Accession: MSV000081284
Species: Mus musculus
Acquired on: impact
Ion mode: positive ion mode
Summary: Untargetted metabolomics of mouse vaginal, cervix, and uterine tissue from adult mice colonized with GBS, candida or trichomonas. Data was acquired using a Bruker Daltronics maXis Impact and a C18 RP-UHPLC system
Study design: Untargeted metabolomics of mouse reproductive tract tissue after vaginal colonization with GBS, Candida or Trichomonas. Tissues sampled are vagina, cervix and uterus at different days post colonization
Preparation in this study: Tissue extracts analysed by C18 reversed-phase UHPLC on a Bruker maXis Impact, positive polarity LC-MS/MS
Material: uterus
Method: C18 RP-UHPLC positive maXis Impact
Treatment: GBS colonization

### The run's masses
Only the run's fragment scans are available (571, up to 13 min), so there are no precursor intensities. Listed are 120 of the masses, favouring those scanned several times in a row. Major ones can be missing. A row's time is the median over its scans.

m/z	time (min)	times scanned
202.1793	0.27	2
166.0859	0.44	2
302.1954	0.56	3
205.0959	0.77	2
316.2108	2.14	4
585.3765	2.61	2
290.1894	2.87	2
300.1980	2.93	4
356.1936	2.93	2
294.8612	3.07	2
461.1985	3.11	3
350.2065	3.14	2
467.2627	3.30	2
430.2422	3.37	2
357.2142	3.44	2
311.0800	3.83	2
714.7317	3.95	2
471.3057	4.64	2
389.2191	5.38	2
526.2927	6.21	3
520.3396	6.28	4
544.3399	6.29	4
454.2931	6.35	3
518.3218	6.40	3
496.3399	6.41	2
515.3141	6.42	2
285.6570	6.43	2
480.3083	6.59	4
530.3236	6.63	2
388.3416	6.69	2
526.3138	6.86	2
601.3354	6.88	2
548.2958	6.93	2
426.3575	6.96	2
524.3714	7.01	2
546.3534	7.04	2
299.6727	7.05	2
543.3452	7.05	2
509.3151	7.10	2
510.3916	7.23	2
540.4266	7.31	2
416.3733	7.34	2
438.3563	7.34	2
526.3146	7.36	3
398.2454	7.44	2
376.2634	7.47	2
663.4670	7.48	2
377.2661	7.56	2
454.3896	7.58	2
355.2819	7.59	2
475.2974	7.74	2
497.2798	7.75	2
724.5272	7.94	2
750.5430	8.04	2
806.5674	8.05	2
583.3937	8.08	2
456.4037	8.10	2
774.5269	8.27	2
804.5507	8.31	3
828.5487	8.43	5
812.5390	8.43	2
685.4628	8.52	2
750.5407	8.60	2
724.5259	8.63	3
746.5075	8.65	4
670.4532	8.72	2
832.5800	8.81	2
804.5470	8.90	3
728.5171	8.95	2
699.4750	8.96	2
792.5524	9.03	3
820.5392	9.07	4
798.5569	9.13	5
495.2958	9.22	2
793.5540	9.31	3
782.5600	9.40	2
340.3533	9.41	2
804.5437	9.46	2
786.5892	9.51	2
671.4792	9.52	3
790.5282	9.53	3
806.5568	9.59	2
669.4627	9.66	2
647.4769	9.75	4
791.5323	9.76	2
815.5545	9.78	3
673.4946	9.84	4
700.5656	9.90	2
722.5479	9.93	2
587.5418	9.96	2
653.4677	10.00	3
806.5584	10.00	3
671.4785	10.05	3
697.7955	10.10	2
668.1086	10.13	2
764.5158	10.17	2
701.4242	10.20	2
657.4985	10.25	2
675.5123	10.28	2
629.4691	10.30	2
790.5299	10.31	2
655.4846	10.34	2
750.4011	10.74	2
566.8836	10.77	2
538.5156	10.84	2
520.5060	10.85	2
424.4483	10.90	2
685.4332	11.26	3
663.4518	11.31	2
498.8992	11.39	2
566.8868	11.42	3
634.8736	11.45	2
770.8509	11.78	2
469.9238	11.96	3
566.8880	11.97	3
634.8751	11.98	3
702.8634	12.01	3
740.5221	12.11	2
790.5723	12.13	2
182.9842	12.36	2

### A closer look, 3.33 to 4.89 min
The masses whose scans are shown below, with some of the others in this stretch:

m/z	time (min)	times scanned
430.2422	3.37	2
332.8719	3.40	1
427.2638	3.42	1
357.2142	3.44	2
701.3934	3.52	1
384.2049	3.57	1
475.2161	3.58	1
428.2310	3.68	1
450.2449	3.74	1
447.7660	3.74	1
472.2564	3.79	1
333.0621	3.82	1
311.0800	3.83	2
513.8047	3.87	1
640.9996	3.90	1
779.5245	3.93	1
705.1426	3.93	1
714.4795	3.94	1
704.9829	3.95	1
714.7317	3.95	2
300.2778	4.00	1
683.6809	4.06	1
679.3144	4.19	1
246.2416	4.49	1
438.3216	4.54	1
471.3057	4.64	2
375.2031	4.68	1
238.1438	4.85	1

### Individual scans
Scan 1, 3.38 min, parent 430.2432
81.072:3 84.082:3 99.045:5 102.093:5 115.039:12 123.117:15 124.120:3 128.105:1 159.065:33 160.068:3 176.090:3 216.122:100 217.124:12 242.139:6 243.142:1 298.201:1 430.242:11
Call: Assigned product ions: 216.122 C10H18NO4+, 159.065 C7H11O4+, 123.117 C9H15+, 115.039 C5H7O3+. [M+H]+ of C21H35NO8, probably COC(=O)CCC(=O)OCCN1C(C)(C)CC(OC(=O)CCC(=O)OC)CC1(C)C. Likely class: Carboxylic acids and derivatives.
Possible structures for C21H35NO8 [M+H]+ (probability): COC(=O)CCC(=O)OCCN1C(C)(C)CC(OC(=O)CCC(=O)OC)CC1(C)C 78%; something else 22%

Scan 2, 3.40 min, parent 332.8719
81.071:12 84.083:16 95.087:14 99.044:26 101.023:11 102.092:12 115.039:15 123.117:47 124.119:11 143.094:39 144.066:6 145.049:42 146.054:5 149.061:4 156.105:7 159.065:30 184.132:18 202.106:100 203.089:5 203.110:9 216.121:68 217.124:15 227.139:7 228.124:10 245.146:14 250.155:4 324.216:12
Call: Low-mass fragments fit 123.117 C9H15+, 115.039 C5H7O3+, 102.092 C5H12NO+, 101.023 C4H5O3+. No confident formula. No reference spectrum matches.

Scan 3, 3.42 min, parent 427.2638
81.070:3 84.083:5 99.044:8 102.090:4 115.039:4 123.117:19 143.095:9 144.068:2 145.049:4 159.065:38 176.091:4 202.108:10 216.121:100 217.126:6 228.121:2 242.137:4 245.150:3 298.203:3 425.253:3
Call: Low-mass fragments fit 123.117 C9H15+, 99.044 C5H7O2+. No confident formula. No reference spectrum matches.

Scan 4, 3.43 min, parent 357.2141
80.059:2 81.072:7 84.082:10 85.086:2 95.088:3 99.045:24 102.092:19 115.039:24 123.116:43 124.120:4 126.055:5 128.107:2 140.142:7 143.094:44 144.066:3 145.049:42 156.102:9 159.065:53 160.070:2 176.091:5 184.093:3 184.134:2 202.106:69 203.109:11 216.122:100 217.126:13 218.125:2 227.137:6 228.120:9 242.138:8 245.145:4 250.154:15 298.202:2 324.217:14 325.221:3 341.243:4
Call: Probably not a sample metabolite as such: magnesium adduct ion, MgC17H34N2O2Cl+.

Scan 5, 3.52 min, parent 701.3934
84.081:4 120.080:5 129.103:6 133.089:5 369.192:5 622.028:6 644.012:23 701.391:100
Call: Low-mass fragments fit 129.103 C6H13N2O+, 84.081 C5H10N+. No confident formula. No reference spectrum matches.

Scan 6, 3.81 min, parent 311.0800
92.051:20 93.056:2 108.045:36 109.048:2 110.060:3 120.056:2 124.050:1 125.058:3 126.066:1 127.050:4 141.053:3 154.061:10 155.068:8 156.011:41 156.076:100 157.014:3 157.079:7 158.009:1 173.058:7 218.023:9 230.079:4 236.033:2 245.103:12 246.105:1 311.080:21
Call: [M+H]+ of C12H14N4O4S, probably Sulfadimethoxine, COc1cc(NS(=O)(=O)c2ccc(N)cc2)nc(OC)n1. Likely class: Benzene and substituted derivatives.
Possible structures for C12H14N4O4S [M+H]+ (probability): Sulfadimethoxine, COc1cc(NS(=O)(=O)c2ccc(N)cc2)nc(OC)n1 79%; sulphamoprine, COc1cc(OC)nc(NS(=O)(=O)c2ccc(N)cc2)n1 9%; Sulfadoxine, COc1ncnc(NS(=O)(=O)c2ccc(N)cc2)c1OC 5%; something else 7%

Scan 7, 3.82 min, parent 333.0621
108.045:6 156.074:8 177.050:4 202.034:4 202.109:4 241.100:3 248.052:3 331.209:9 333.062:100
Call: Appears at about the same time as scan 6, and together they fit one molecule, C12H14N4O4S, as [M+H]+ there and [M+Na]+ here. The ion is then C12H14N4NaO4S+.

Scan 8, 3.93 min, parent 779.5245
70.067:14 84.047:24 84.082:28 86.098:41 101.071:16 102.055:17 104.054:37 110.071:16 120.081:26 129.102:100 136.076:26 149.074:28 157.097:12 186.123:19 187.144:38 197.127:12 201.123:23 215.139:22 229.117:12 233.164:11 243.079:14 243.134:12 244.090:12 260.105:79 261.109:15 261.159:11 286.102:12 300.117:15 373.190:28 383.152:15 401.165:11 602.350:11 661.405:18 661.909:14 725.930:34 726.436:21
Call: Low-mass fragments fit 120.081 C8H10N+, 102.055 C4H8NO2+, 101.071 C4H9N2O+. No confident formula. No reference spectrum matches.

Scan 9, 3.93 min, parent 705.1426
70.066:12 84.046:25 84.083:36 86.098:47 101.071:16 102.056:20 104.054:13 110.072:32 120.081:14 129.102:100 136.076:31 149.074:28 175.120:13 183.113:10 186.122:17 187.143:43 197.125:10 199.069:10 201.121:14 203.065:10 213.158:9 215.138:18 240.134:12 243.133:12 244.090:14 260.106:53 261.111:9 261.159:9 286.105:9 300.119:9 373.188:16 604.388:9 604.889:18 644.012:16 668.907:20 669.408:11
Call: Low-mass fragments fit 120.081 C8H10N+, 102.056 C4H8NO2+, 101.071 C4H9N2O+. No confident formula. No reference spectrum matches.

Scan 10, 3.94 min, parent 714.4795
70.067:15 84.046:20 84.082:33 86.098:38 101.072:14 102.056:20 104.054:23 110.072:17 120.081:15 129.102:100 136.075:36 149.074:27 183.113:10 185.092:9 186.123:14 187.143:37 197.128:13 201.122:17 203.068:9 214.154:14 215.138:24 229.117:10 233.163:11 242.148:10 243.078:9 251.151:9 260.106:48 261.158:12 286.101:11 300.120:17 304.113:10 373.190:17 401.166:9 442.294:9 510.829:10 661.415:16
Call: Low-mass fragments fit 120.081 C8H10N+, 102.056 C4H8NO2+. No confident formula. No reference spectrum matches.

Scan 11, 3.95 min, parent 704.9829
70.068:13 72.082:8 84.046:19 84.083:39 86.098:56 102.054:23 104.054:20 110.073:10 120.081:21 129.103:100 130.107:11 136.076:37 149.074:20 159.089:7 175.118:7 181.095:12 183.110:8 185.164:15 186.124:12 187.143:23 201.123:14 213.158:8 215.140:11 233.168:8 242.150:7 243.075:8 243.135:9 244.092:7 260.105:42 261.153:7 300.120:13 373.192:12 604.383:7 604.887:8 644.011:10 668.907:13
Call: Low-mass fragments fit 129.103 C6H13N2O+, 120.081 C8H10N+, 102.054 C4H8NO2+. No confident formula. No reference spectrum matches.

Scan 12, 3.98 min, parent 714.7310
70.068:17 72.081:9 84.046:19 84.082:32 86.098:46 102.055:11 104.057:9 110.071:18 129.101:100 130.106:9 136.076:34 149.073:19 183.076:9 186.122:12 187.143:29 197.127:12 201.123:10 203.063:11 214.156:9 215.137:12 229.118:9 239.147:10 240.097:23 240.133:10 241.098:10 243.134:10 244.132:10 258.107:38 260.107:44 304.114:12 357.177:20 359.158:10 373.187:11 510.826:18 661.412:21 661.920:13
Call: Low-mass fragments fit 102.055 C4H8NO2+, 72.081 C4H10N+. No confident formula. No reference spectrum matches.

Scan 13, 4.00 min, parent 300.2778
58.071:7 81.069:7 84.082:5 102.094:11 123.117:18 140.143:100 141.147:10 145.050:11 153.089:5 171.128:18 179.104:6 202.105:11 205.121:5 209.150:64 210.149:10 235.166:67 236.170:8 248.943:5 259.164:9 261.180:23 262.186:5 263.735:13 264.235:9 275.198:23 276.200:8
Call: No confident formula. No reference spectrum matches.

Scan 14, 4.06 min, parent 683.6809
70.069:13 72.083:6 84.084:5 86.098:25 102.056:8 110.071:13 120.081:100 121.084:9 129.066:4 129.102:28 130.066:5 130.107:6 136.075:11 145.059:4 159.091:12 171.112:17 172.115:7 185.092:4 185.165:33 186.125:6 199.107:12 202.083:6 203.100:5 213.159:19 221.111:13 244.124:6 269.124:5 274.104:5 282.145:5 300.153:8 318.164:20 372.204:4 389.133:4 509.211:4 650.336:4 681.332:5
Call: Low-mass fragments fit 159.091 C10H11N2+, 120.081 C8H10N+, 102.056 C4H8NO2+. No confident formula. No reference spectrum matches.

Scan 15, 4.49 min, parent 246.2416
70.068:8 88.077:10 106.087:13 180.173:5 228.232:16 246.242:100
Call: The ion is C14H32NO2+. This scan alone may not settle the call.

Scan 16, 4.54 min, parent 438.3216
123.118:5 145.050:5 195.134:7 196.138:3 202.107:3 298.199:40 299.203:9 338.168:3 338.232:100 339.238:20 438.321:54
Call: Tentative formulas, best first: C25H44NO5+, score 0.71. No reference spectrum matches.

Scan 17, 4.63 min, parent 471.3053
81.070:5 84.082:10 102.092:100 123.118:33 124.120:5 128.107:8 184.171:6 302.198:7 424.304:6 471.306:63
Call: Assigned ions: 302.198 C15H28NO5+, 128.107 C7H14NO+, 123.118 C9H15+, 102.092 C5H12NO+. C24H43N2O7+; most likely C24H42N2O7 as [M+H]+. No structure assigned.

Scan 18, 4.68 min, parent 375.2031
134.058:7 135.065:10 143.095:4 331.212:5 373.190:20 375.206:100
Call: Precursor loses CO2 to 331.212. Best ion formula, uncertain: C22H28N2NaO2+. This ion alone may not settle the call.

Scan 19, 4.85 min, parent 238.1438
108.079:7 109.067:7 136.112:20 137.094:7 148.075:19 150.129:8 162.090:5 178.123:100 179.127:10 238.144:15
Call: Precursor loses C2H4O2 to 178.123. C13H20NO3+; most likely C13H19NO3 as [M+H]+. No structure assigned.

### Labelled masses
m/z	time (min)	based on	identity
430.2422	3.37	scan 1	likely COC(=O)CCC(=O)OCCN1C(C)(C)CC(OC(=O)CCC(=O)OC)CC1(C)C, C21H35NO8 [M+H]+, usually a lab contaminant
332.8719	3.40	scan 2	not assigned
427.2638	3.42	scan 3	not assigned
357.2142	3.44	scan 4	probably a magnesium adduct ion
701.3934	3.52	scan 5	not assigned
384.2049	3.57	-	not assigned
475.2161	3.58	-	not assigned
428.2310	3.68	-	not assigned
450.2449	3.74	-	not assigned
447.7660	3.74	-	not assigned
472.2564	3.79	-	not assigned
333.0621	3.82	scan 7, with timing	probably [M+Na]+ of the molecule that gives 311.0800 (likely Sulfadimethoxine), often an added standard
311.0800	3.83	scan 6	likely Sulfadimethoxine, C12H14N4O4S [M+H]+, often an added standard
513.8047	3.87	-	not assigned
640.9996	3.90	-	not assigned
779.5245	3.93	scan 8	not assigned
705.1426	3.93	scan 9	not assigned
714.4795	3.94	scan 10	not assigned
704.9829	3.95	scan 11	not assigned
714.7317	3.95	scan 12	not assigned
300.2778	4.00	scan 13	not assigned
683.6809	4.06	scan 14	not assigned
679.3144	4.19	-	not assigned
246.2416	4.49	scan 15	probably C14H32NO2+
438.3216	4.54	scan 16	not assigned
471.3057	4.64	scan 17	probably C24H42N2O7 [M+H]+
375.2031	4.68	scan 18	tentatively C22H28N2NaO2+
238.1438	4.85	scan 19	probably C13H19NO3 [M+H]+

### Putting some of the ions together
- At 3.83 min, 2 masses probably come from one molecule, likely Sulfadimethoxine (C12H14N4O4S), often an added standard: 311.0800 [M+H]+ and 333.0621 [M+Na]+.